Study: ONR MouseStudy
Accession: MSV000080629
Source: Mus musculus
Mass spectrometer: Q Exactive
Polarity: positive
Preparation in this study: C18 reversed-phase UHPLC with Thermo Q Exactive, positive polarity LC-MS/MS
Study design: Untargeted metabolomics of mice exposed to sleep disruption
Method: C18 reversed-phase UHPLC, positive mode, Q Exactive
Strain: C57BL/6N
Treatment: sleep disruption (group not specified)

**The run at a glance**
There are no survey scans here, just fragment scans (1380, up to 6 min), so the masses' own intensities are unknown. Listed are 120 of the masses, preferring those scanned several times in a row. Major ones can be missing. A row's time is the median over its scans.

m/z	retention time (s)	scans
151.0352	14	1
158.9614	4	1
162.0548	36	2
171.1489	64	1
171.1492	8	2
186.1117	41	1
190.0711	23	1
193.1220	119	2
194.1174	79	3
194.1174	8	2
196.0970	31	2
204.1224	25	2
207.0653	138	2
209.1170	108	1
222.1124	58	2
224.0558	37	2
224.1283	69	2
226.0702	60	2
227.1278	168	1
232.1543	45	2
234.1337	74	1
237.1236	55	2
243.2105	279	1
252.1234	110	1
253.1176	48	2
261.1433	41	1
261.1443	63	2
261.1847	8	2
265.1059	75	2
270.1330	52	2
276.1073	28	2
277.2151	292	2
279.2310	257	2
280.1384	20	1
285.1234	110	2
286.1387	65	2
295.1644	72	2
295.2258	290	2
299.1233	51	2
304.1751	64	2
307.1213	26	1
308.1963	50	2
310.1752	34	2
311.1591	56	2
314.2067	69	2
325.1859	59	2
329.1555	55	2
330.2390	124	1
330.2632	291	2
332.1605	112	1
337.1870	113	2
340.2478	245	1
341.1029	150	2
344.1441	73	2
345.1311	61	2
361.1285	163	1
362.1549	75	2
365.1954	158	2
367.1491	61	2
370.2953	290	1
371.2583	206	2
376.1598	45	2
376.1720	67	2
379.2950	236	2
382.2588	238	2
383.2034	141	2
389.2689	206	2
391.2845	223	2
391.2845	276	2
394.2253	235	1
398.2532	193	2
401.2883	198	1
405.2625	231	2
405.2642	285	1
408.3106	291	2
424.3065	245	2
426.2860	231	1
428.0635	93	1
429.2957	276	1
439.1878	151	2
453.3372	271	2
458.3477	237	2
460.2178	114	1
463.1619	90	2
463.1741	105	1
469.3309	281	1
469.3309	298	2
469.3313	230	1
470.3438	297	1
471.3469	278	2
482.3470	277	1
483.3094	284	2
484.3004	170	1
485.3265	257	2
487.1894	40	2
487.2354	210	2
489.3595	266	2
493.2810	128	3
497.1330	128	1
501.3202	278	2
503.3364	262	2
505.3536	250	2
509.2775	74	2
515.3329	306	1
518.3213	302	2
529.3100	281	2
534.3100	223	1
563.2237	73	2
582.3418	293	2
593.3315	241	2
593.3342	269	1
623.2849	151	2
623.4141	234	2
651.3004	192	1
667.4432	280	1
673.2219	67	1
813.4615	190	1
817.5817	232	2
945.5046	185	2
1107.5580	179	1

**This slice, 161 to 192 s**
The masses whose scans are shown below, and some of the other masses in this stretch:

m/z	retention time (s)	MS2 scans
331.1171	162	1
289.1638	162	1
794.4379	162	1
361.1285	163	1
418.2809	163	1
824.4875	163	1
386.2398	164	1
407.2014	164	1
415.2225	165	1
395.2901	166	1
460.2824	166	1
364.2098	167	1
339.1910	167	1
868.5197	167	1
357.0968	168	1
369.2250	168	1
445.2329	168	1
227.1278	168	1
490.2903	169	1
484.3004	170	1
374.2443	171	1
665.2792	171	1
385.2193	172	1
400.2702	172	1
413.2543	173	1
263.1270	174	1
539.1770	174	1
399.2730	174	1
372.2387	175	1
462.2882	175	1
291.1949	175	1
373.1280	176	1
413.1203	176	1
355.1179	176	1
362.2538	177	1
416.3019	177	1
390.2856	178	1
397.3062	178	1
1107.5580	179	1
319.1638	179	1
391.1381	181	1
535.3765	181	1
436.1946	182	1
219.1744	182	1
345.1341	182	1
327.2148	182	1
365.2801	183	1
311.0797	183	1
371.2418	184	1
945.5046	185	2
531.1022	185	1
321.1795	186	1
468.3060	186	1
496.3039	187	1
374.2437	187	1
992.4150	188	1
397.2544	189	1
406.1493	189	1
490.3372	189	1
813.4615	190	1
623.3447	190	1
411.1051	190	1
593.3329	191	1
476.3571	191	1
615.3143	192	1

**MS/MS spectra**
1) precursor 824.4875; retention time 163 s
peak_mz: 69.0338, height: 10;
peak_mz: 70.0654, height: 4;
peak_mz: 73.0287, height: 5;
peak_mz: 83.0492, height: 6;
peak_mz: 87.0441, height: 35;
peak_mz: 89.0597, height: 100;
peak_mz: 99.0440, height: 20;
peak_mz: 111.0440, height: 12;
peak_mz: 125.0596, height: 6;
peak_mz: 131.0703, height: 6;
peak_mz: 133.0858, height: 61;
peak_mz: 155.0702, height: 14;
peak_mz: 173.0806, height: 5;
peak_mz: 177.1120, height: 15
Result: Ion formula probably C36H74NO19+. (p = 0.59).
Possible structures for C36H70O19 [M+NH4]+ (probability): OCCOCCOCCOCCOCCOCCOCCOCCOC1COC2C(OCCOCCOCCOCCOCCOCCOCCO)COC12 (in silico), p=9%; OCCOCCOCCOCCOCCOCCOCCOCCOCCOC1COC2C(OCCOCCOCCOCCOCCOCCO)COC12 (in silico), p=3%; not listed, p=88%
Annotated peaks: 69.0338 = C4H5O+; 73.0287 = C3H5O2+; 83.0492 = C5H7O+; 87.0441 = C4H7O2+; 89.0597 = C4H9O2+; 99.0440 = C5H7O2+; 111.0440 = C6H7O2+; 125.0596 = C7H9O2+; 131.0703 = C6H11O3+; 133.0858 = C6H13O3+; 155.0702 = C8H11O3+; 173.0806 = C8H13O4+; 177.1120 = C8H17O4+

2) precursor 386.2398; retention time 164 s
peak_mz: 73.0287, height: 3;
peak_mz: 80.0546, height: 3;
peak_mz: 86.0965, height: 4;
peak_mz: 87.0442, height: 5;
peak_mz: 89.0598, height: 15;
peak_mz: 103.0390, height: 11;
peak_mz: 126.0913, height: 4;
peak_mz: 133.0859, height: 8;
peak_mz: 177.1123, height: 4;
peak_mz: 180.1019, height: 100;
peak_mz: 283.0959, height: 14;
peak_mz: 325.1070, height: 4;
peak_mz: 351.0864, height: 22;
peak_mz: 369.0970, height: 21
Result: Fragments with one fitting formula: 103.0390 C4H7O3+, 89.0598 C4H9O2+, 87.0442 C4H7O2+. No confident formula. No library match.

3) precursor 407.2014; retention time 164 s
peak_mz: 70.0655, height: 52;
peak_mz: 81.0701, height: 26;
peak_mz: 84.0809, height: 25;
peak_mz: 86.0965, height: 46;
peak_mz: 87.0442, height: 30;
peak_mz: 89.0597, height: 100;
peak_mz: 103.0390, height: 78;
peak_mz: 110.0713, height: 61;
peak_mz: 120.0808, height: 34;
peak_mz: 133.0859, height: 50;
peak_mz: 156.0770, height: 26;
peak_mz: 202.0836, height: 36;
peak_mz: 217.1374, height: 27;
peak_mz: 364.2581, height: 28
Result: Ion formula probably C16H28N6NaO5+. The call may need more than this one scan. (p = 0.54).
Annotated peaks: 70.0655 = C4H8N+; 81.0701 = C6H9+; 84.0809 = C5H10N+; 86.0965 = C5H12N+; 87.0442 = C4H7O2+; 89.0597 = C4H9O2+; 103.0390 = C4H7O3+; 110.0713 = C5H8N3+; 120.0808 = C8H10N+; 133.0859 = C6H13O3+; 156.0770 = C6H10N3O2+; 202.0836 = C10H13NNaO2+

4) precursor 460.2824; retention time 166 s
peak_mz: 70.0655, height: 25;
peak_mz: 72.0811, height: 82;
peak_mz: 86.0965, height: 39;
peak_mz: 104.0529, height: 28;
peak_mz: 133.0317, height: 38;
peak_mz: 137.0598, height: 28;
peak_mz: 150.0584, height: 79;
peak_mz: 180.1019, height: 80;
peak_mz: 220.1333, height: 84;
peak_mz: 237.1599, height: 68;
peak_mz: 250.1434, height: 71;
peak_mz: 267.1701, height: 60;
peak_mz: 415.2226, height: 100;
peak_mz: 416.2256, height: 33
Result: Fragments with one fitting formula: 86.0965 C5H12N+, 72.0811 C4H10N+, 70.0655 C4H8N+. No confident formula. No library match.

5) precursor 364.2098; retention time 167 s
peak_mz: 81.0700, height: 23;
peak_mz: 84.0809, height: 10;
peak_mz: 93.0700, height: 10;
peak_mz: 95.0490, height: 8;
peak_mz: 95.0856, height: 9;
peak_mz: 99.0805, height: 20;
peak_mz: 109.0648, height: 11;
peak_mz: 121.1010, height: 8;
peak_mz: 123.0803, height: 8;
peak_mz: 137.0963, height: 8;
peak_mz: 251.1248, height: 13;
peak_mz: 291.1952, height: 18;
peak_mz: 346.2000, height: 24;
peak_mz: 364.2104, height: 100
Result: Likely formula C18H31NO5 ([M+Na]+, ion C18H31NNaO5+). This scan alone may not settle the call. (p = 0.90).
Annotated peaks: 81.0700 = C6H9+; 84.0809 = C5H10N+; 93.0700 = C7H9+; 95.0490 = C6H7O+; 95.0856 = C7H11+; 99.0805 = C6H11O+; 109.0648 = C7H9O+; 121.1010 = C9H13+; 123.0803 = C8H11O+; 137.0963 = C9H13O+; 251.1248 = C12H20NaO4+ loss of C6H11NO; 291.1952 = C18H27O3+; 346.2000 = C18H29NNaO4+ loss of H2O; 364.2104 = C18H31NNaO5+ (precursor)

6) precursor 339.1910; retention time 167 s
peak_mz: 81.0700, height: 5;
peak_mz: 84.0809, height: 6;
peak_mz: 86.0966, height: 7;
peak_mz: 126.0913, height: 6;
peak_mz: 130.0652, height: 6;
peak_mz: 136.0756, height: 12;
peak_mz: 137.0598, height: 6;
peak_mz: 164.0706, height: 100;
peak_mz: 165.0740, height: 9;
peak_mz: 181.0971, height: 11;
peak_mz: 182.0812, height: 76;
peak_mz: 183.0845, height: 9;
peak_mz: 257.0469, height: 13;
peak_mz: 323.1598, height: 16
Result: Ion formula probably C20H28NaO3+. Another ion of the same compound would help confirm this. Much of the strong signal is not assigned to this ion.

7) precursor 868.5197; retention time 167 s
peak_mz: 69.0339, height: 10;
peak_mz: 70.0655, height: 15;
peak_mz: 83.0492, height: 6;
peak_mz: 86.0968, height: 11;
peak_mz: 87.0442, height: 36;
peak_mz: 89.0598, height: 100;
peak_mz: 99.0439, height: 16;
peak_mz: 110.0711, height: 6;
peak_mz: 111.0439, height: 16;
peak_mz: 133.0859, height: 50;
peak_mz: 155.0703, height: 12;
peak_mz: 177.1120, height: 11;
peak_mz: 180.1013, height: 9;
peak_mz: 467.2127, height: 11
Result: Fragments with one fitting formula: 155.0703 C8H11O3+, 133.0859 C6H13O3+, 110.0711 C5H8N3+, 89.0598 C4H9O2+, 87.0442 C4H7O2+, 86.0968 C5H12N+, 83.0492 C5H7O+, 70.0655 C4H8N+, 69.0339 C4H5O+. No confident formula. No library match.

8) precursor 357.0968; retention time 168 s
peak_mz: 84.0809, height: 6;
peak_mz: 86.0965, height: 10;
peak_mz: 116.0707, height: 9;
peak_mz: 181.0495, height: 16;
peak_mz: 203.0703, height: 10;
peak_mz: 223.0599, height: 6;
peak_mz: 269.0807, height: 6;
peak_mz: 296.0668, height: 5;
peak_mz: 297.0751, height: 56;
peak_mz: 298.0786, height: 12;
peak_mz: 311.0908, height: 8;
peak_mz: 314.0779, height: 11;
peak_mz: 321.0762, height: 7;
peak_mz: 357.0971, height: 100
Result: Losses from the precursor: 2 H2O to 321.0762, CH2O2 to 311.0908, C2H4O2 to 297.0751. Fragments with one fitting formula: 116.0707 C5H10NO2+, 86.0965 C5H12N+, 84.0809 C5H10N+. No confident formula. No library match.

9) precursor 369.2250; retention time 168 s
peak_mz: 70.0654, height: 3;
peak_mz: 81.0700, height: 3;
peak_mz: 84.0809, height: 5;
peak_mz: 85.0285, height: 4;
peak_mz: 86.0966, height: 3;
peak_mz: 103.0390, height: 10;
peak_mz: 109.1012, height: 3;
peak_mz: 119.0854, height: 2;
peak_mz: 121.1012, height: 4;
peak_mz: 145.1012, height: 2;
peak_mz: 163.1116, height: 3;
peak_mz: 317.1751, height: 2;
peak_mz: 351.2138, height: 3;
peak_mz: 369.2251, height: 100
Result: Losses from the precursor: H2O to 351.2138. Fragments with one fitting formula: 145.1012 C11H13+, 121.1012 C9H13+, 119.0854 C9H11+, 109.1012 C8H13+, 103.0390 C4H7O3+, 86.0966 C5H12N+, 85.0285 C4H5O2+, 84.0809 C5H10N+, 81.0700 C6H9+, 70.0654 C4H8N+. No confident formula. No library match.

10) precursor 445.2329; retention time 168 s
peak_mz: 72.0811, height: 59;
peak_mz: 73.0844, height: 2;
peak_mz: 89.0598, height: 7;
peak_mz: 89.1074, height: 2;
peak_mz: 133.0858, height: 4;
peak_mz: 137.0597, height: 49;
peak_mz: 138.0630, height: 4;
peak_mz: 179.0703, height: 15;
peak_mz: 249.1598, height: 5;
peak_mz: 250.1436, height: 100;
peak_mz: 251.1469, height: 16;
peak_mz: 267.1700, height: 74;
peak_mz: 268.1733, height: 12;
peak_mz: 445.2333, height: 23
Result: [M+H]+ of C24H32N2O6; best candidate, uncertain: JBIR-94, COc1cc(CCC(=O)NCCCCNC(=O)CCc2ccc(O)c(OC)c2)ccc1O. (p = 0.70).
Possible structures for C24H32N2O6 [M+H]+ (probability): JBIR-94, COc1cc(CCC(=O)NCCCCNC(=O)CCc2ccc(O)c(OC)c2)ccc1O, p=70%; not listed, p=30%
Annotated peaks: 72.0811 = C4H10N+; 137.0597 = C8H9O2+; 179.0703 = C10H11O3+; 249.1598 = C14H21N2O2+ loss of C10H12O4; 250.1436 = C14H20NO3+ loss of C10H13NO3; 267.1700 = C14H23N2O3+ loss of C10H10O3; 445.2333 = C24H33N2O6+ (precursor)

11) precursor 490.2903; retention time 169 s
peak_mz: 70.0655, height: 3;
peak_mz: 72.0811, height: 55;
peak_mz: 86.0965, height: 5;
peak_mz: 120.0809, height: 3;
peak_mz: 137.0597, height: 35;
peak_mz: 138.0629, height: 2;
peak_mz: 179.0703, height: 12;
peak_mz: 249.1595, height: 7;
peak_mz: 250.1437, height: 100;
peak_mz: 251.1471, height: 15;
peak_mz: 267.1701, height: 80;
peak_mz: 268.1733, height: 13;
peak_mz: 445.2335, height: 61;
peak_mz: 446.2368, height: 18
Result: Ion formula probably C26H40N3O6+. (p = 0.55).
Annotated peaks: 72.0811 = C4H10N+; 86.0965 = C5H12N+; 137.0597 = C8H9O2+; 179.0703 = C10H11O3+; 249.1595 = C14H21N2O2+; 250.1437 = C14H20NO3+; 267.1701 = C14H23N2O3+; 445.2335 = C24H33N2O6+ loss of C2H7N

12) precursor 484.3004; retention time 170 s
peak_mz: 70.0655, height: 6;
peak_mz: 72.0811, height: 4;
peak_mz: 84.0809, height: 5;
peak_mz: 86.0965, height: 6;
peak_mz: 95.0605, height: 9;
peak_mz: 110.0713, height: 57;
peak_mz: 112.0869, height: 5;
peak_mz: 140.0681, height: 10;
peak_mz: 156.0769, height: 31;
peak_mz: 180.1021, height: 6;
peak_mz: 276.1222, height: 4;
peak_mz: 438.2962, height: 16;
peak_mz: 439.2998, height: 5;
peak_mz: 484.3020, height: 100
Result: Likely formula C24H41N3O7 ([M+H]+, ion C24H42N3O7+). This scan alone may not settle the call. (p = 0.74).
Annotated peaks: 70.0655 = C4H8N+; 72.0811 = C4H10N+; 84.0809 = C5H10N+; 86.0965 = C5H12N+; 95.0605 = C5H7N2+; 110.0713 = C5H8N3+; 112.0869 = C5H10N3+; 156.0769 = C6H10N3O2+; 180.1021 = C10H14NO2+; 438.2962 = C23H40N3O5+ loss of CH2O2; 484.3020 = C24H42N3O7+ (precursor)

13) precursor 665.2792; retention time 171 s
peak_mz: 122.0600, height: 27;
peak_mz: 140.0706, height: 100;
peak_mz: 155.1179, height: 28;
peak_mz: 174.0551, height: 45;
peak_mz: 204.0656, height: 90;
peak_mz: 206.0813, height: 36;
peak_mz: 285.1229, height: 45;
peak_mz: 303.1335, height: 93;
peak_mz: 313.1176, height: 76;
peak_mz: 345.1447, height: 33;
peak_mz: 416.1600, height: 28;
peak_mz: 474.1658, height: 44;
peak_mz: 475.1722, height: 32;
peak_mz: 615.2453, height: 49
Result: Ion formula probably C34H41N4O10+. (p = 0.56).
Annotated peaks: 122.0600 = C7H8NO+; 140.0706 = C7H10NO2+; 155.1179 = C8H15N2O+; 174.0551 = C10H8NO2+; 204.0656 = C11H10NO3+; 206.0813 = C11H12NO3+; 285.1229 = C16H17N2O3+; 303.1335 = C16H19N2O4+; 313.1176 = C17H17N2O4+; 345.1447 = C18H21N2O5+; 416.1600 = C24H22N3O4+; 474.1658 = C26H24N3O6+ loss of C8H17NO4; 475.1722 = C23H27N2O9+ loss of C11H14N2O; 615.2453 = C33H35N4O8+

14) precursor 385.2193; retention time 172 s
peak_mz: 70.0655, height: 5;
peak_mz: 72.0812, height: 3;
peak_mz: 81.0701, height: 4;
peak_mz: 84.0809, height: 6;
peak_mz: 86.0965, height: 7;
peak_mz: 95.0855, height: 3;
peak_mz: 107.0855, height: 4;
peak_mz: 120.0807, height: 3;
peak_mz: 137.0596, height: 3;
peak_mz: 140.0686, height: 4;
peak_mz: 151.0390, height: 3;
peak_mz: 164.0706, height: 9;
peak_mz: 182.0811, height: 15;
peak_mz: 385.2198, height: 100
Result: Fragments with one fitting formula: 120.0807 C8H10N+, 107.0855 C8H11+, 95.0855 C7H11+, 86.0965 C5H12N+, 84.0809 C5H10N+, 81.0701 C6H9+, 72.0812 C4H10N+, 70.0655 C4H8N+. No confident formula. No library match.

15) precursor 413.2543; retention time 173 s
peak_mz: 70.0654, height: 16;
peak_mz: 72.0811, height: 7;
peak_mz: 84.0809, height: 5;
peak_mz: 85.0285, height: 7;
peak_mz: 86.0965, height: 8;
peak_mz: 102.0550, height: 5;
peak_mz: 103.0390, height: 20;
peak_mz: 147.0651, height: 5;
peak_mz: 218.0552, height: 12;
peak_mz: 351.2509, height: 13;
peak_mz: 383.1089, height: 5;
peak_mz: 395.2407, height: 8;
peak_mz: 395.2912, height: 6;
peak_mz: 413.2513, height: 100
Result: Fragments with one fitting formula: 103.0390 C4H7O3+, 102.0550 C4H8NO2+, 86.0965 C5H12N+, 85.0285 C4H5O2+, 84.0809 C5H10N+, 72.0811 C4H10N+, 70.0654 C4H8N+. Formula candidates: C23H33N4O3+ 0.46. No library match.

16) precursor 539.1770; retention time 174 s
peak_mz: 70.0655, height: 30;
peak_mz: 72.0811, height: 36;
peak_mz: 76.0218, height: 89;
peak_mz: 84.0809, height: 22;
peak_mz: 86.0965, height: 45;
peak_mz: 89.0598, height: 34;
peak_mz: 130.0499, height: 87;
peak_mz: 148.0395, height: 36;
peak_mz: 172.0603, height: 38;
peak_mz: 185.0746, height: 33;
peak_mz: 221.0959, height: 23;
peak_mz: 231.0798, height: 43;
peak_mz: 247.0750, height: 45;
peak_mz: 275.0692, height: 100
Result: Fragments with one fitting formula: 130.0499 C5H8NO3+, 89.0598 C4H9O2+, 86.0965 C5H12N+, 84.0809 C5H10N+, 72.0811 C4H10N+, 70.0655 C4H8N+. No confident formula. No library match.

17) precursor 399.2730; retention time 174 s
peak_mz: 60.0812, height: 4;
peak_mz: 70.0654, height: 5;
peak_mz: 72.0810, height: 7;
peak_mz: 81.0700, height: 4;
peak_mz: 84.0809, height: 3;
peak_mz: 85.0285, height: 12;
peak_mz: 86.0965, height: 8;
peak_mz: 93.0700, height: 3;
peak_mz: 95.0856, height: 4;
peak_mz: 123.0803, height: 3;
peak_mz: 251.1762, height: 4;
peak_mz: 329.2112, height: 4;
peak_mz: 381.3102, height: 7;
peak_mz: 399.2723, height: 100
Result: Fragments with one fitting formula: 95.0856 C7H11+, 93.0700 C7H9+, 86.0965 C5H12N+, 85.0285 C4H5O2+, 84.0809 C5H10N+, 81.0700 C6H9+, 72.0810 C4H10N+, 70.0654 C4H8N+, 60.0812 C3H10N+. No confident formula. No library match.

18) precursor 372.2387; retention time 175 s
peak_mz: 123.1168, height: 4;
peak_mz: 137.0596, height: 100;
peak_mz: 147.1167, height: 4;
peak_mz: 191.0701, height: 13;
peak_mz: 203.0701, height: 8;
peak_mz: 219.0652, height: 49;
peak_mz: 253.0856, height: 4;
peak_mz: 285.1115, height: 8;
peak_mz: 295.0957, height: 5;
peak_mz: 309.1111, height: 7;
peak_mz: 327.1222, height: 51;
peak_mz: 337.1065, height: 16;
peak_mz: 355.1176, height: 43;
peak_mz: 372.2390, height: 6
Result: Ion formula probably C19H34NO6+. This scan alone may not settle the call. Much of the strong signal is not assigned to this ion.

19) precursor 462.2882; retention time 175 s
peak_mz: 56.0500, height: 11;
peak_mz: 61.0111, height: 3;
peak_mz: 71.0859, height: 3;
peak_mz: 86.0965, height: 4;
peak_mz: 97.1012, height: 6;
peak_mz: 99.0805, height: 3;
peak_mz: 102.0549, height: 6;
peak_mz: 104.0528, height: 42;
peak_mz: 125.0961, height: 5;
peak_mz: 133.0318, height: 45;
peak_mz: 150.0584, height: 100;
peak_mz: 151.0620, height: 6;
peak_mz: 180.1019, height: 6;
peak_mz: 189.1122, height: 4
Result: Ion formula probably C23H44NO6S+. (p = 0.72).
Annotated peaks: 56.0500 = C3H6N+; 86.0965 = C5H12N+; 97.1012 = C7H13+; 102.0549 = C4H8NO2+; 104.0528 = C4H10NS+; 125.0961 = C8H13O+; 133.0318 = C5H9O2S+; 150.0584 = C5H12NO2S+; 180.1019 = C10H14NO2+; 189.1122 = C9H17O4+

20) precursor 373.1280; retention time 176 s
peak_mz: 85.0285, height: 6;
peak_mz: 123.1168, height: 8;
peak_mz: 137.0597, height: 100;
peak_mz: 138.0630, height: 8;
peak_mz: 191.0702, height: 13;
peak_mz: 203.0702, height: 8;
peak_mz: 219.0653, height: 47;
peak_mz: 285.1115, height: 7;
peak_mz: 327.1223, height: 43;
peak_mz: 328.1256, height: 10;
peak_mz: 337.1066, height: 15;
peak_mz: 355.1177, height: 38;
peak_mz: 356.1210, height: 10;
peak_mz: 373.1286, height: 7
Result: Likely formula C20H20O7 ([M+H]+, ion C20H21O7+). (p = 0.84).
Annotated peaks: 85.0285 = C4H5O2+; 123.1168 = C9H15+; 137.0597 = C8H9O2+; 191.0702 = C11H11O3+ loss of C9H10O4; 203.0702 = C12H11O3+ loss of C8H10O4; 219.0653 = C12H11O4+ loss of C8H10O3; 285.1115 = C17H17O4+ loss of C3H4O3; 327.1223 = C19H19O5+ loss of CH2O2; 337.1066 = C20H17O5+ loss of 2 H2O; 355.1177 = C20H19O6+ loss of H2O; 373.1286 = C20H21O7+ (precursor)

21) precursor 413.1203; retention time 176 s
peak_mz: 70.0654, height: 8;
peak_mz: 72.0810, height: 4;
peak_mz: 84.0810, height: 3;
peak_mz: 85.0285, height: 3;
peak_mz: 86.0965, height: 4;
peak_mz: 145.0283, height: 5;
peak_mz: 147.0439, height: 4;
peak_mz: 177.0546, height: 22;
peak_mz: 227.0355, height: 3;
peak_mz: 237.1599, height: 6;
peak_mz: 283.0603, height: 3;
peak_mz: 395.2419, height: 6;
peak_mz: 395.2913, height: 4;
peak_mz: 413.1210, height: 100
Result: Fragments with one fitting formula: 86.0965 C5H12N+, 85.0285 C4H5O2+, 84.0810 C5H10N+, 72.0810 C4H10N+, 70.0654 C4H8N+. Formula candidates: C17H21N2O10+ 0.12. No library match.

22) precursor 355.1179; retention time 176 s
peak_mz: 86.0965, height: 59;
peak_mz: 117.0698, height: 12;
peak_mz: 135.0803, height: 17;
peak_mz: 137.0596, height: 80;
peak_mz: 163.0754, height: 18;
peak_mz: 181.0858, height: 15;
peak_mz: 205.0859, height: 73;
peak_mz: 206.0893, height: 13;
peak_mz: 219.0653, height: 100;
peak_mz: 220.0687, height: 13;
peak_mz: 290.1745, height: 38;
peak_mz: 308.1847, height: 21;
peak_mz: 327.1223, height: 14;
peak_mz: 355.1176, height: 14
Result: Losses from the precursor: CO to 327.1223. Fragments with one fitting formula: 117.0698 C9H9+, 86.0965 C5H12N+. No confident formula. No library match.

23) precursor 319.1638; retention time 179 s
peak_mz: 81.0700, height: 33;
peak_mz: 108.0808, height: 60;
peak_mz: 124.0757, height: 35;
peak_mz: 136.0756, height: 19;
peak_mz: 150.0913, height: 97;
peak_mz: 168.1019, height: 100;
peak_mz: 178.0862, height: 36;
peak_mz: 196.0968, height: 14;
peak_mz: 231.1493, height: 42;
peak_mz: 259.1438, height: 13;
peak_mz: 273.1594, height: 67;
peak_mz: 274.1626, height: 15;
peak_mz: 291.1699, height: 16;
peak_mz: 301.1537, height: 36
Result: Likely formula C17H22N2O4 ([M+H]+, ion C17H23N2O4+). (p = 0.71).
Annotated peaks: 81.0700 = C6H9+; 108.0808 = C7H10N+; 124.0757 = C7H10NO+ loss of C10H13NO3; 136.0756 = C8H10NO+ loss of C9H13NO3; 150.0913 = C9H12NO+ loss of C8H11NO3; 168.1019 = C9H14NO2+ loss of C8H9NO2; 178.0862 = C10H12NO2+ loss of C7H11NO2; 196.0968 = C10H14NO3+ loss of C7H9NO; 231.1493 = C14H19N2O+ loss of C3H4O3; 259.1438 = C15H19N2O2+ loss of C2H4O2; 273.1594 = C16H21N2O2+ loss of CH2O2; 291.1699 = C16H23N2O3+ loss of CO; 301.1537 = C17H21N2O3+ loss of H2O

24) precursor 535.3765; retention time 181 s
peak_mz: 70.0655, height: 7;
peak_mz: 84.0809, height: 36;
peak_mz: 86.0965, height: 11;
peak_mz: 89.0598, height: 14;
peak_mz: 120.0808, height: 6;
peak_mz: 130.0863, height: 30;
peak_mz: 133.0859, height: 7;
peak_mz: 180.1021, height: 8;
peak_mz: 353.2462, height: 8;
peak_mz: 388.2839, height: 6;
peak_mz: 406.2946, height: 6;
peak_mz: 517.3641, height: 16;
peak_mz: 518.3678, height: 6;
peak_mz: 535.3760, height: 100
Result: Formula candidates: C27H55N2O6S+ 0.82; C30H51N2O6+ 0.15. If right, neutral C27H54N2O6S, [M+H]+. If C27H55N2O6S+: assigned ions: 517.3641 C27H53N2O5S+, 406.2946 C24H40NO4+, 388.2839 C24H38NO3+, 353.2462 C16H37N2O4S+, 180.1021 C10H14NO2+, 130.0863 C6H12NO2+, 120.0808 C8H10N+, 86.0965 C5H12N+, 84.0809 C5H10N+, 70.0655 C4H8N+. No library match.

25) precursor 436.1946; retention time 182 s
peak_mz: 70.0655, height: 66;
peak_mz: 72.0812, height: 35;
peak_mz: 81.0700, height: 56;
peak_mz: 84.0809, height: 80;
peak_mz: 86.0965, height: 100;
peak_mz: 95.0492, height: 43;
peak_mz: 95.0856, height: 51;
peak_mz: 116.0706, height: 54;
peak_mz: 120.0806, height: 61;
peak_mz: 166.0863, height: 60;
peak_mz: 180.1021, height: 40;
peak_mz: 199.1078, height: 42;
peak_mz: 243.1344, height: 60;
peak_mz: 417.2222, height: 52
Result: The ion is C22H30NO8+. This scan alone may not settle the call. (p = 0.94).
Annotated peaks: 81.0700 = C6H9+; 95.0492 = C6H7O+; 95.0856 = C7H11+; 166.0863 = C9H12NO2+; 180.1021 = C10H14NO2+

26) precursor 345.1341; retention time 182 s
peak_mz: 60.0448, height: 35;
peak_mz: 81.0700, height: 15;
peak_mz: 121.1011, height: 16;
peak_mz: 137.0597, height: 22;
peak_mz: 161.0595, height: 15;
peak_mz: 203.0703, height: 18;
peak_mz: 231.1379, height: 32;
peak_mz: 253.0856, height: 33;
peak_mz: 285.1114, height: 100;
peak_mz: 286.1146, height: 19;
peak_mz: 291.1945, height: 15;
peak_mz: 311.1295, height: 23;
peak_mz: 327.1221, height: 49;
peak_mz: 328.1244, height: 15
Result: Ion formula probably C19H21O6+. This scan alone may not settle the call. (p = 0.85).
Annotated peaks: 81.0700 = C6H9+; 121.1011 = C9H13+; 137.0597 = C8H9O2+; 161.0595 = C10H9O2+ loss of C9H12O4; 203.0703 = C12H11O3+ loss of C7H10O3; 231.1379 = C15H19O2+ loss of C4H2O4; 253.0856 = C16H13O3+ loss of C3H8O3; 285.1114 = C17H17O4+ loss of C2H4O2; 327.1221 = C19H19O5+ loss of H2O

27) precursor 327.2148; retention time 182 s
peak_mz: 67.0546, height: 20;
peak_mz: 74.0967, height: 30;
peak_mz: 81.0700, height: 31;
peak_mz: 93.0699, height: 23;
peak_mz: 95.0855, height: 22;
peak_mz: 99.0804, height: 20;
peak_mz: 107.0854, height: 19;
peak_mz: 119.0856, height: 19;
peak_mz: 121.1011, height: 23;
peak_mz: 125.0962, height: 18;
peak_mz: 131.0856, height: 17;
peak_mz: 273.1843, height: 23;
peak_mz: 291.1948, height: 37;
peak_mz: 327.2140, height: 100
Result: Losses from the precursor: 2 H2O to 291.1948, 3 H2O to 273.1843. Fragments with one fitting formula: 131.0856 C10H11+, 125.0962 C8H13O+, 121.1011 C9H13+, 119.0856 C9H11+, 107.0854 C8H11+, 95.0855 C7H11+, 93.0699 C7H9+, 81.0700 C6H9+, 74.0967 C4H12N+, 67.0546 C5H7+. No confident formula. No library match.

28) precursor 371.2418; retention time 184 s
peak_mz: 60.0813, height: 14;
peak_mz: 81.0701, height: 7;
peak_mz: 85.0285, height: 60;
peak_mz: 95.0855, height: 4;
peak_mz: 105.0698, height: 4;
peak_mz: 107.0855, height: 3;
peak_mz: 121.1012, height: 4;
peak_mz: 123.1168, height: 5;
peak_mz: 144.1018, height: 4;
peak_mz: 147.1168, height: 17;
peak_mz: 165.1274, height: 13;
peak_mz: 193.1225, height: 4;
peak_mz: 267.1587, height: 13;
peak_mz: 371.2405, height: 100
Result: Ion formula probably C20H35O6+. Another ion of the same compound would help confirm this. (p = 0.86).
Annotated peaks: 81.0701 = C6H9+; 85.0285 = C4H5O2+; 95.0855 = C7H11+; 105.0698 = C8H9+; 107.0855 = C8H11+; 121.1012 = C9H13+; 123.1168 = C9H15+; 147.1168 = C11H15+; 165.1274 = C11H17O+; 193.1225 = C12H17O2+ loss of C8H18O4; 267.1587 = C15H23O4+ loss of C5H12O2; 371.2405 = C20H35O6+ (precursor)

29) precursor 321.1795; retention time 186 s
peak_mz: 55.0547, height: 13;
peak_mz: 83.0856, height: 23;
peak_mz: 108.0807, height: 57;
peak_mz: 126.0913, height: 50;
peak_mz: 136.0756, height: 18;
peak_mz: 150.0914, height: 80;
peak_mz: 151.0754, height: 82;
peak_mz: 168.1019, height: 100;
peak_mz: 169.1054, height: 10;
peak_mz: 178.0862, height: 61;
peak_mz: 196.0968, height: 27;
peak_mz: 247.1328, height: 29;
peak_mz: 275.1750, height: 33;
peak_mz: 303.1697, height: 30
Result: Likely formula C17H24N2O4 ([M+H]+, ion C17H25N2O4+). (p = 0.89).
Annotated peaks: 55.0547 = C4H7+; 83.0856 = C6H11+; 108.0807 = C7H10N+; 126.0913 = C7H12NO+ loss of C10H13NO3; 136.0756 = C8H10NO+ loss of C9H15NO3; 150.0914 = C9H12NO+ loss of C8H13NO3; 151.0754 = C9H11O2+ loss of C8H14N2O2; 168.1019 = C9H14NO2+ loss of C8H11NO2; 178.0862 = C10H12NO2+ loss of C7H13NO2; 196.0968 = C10H14NO3+ loss of C7H11NO; 247.1328 = C15H19O3+ loss of C2H6N2O; 275.1750 = C16H23N2O2+ loss of CH2O2; 303.1697 = C17H23N2O3+ loss of H2O

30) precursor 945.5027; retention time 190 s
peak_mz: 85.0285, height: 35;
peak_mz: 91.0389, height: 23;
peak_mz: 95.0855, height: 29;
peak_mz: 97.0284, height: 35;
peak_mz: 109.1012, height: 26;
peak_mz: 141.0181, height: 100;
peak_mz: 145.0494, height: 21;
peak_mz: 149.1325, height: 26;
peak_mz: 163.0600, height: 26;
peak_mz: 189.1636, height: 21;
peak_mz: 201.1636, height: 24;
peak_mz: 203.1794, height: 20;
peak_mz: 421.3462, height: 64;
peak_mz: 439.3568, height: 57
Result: Likely formula C47H76O19 ([M+H]+, ion C47H77O19+). (p = 0.99).
Possible structures for C47H76O19 [M+H]+ (probability): Kudzusaponin SA2, CC1(C)CC2C3=CCC4C5(C)CCC(OC6OC(C(=O)O)C(O)C(O)C6OC6OC(CO)C(O)C(O)C6O)C(C)(CO)C5CCC4(C)C3(C)CCC2(C)C(OC2OCC(O)C(O)C2O)C1O, p=15%; not listed, p=85%
Annotated peaks: 85.0285 = C4H5O2+; 91.0389 = C3H7O3+; 95.0855 = C7H11+; 97.0284 = C5H5O2+; 109.1012 = C8H13+; 141.0181 = C6H5O4+; 145.0494 = C6H9O4+; 149.1325 = C11H17+; 163.0600 = C6H11O5+; 189.1636 = C14H21+; 201.1636 = C15H21+; 203.1794 = C15H23+; 421.3462 = C30H45O+; 439.3568 = C30H47O2+

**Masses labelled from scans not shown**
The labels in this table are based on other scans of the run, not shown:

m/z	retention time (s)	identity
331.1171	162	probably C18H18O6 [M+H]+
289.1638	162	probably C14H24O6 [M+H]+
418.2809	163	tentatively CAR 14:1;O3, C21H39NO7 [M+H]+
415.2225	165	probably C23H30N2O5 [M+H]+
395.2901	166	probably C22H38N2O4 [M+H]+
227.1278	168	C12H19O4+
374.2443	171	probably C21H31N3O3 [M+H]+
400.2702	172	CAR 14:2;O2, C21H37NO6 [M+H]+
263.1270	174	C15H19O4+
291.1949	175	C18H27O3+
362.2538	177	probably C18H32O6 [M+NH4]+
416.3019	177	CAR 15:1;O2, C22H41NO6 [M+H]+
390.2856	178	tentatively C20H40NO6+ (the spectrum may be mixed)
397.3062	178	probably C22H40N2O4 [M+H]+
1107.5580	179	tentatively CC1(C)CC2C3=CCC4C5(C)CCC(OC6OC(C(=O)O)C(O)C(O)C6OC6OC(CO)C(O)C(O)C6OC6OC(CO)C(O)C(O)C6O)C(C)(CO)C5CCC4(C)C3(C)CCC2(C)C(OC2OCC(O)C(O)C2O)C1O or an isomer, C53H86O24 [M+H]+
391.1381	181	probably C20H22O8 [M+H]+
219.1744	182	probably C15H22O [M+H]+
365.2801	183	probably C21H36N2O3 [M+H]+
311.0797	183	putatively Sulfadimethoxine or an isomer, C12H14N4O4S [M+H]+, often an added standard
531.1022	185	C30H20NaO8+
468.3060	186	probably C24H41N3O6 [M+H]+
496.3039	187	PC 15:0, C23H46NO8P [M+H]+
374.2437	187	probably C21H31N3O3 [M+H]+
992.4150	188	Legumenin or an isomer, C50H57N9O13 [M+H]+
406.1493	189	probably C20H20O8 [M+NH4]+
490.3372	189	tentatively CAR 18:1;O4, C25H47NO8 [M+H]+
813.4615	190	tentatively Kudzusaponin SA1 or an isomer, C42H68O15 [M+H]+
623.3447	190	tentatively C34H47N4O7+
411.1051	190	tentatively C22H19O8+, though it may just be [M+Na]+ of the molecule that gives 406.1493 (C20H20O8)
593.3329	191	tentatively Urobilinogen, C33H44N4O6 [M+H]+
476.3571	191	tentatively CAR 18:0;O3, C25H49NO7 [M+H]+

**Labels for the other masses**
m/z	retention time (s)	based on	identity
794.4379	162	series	likely an ethoxylated polymer, in a series with steps of C2H4O
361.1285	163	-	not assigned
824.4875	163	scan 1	tentatively C36H74NO19+, in a PEG-type series, so probably a contaminant
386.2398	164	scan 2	not assigned
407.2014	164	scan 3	tentatively C16H28N6NaO5+
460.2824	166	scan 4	not assigned
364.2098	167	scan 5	probably C18H31NO5 [M+Na]+
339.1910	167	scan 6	tentatively C20H28NaO3+ (the spectrum may be mixed)
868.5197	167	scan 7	not assigned
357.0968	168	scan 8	not assigned
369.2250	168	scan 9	not assigned
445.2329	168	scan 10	tentatively JBIR-94, C24H32N2O6 [M+H]+
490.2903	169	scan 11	tentatively C26H40N3O6+
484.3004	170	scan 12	probably C24H41N3O7 [M+H]+
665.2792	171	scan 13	tentatively C34H41N4O10+
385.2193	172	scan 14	not assigned
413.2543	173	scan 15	not assigned
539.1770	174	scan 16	not assigned
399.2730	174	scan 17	not assigned
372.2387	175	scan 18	tentatively C19H34NO6+ (the spectrum may be mixed)
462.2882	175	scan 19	tentatively C23H44NO6S+
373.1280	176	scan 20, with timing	probably [M+H-H2O]+ of the molecule that gives 391.1381 (C20H22O8)
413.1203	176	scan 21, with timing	probably [M+Na]+ of the molecule that gives 391.1381 (C20H22O8)
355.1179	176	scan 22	not assigned
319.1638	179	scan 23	probably C17H22N2O4 [M+H]+
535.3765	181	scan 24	not assigned
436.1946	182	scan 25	probably C22H30NO8+
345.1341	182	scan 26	tentatively C19H21O6+
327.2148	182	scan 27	not assigned
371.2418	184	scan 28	tentatively C20H35O6+
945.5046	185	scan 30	probably C47H76O19 [M+H]+
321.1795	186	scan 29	probably C17H24N2O4 [M+H]+
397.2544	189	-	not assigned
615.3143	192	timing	probably [M+Na]+ of the molecule that gives 593.3329 (tentatively Urobilinogen)

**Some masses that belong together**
- At 181 s, 3 masses probably come from one molecule, C20H22O8: 391.1381 [M+H]+, 413.1203 [M+Na]+ and 373.1280 [M+H-H2O]+.
- At 191 s, 2 masses probably come from one molecule, tentatively Urobilinogen (C33H44N4O6): 593.3329 [M+H]+ and 615.3143 [M+Na]+.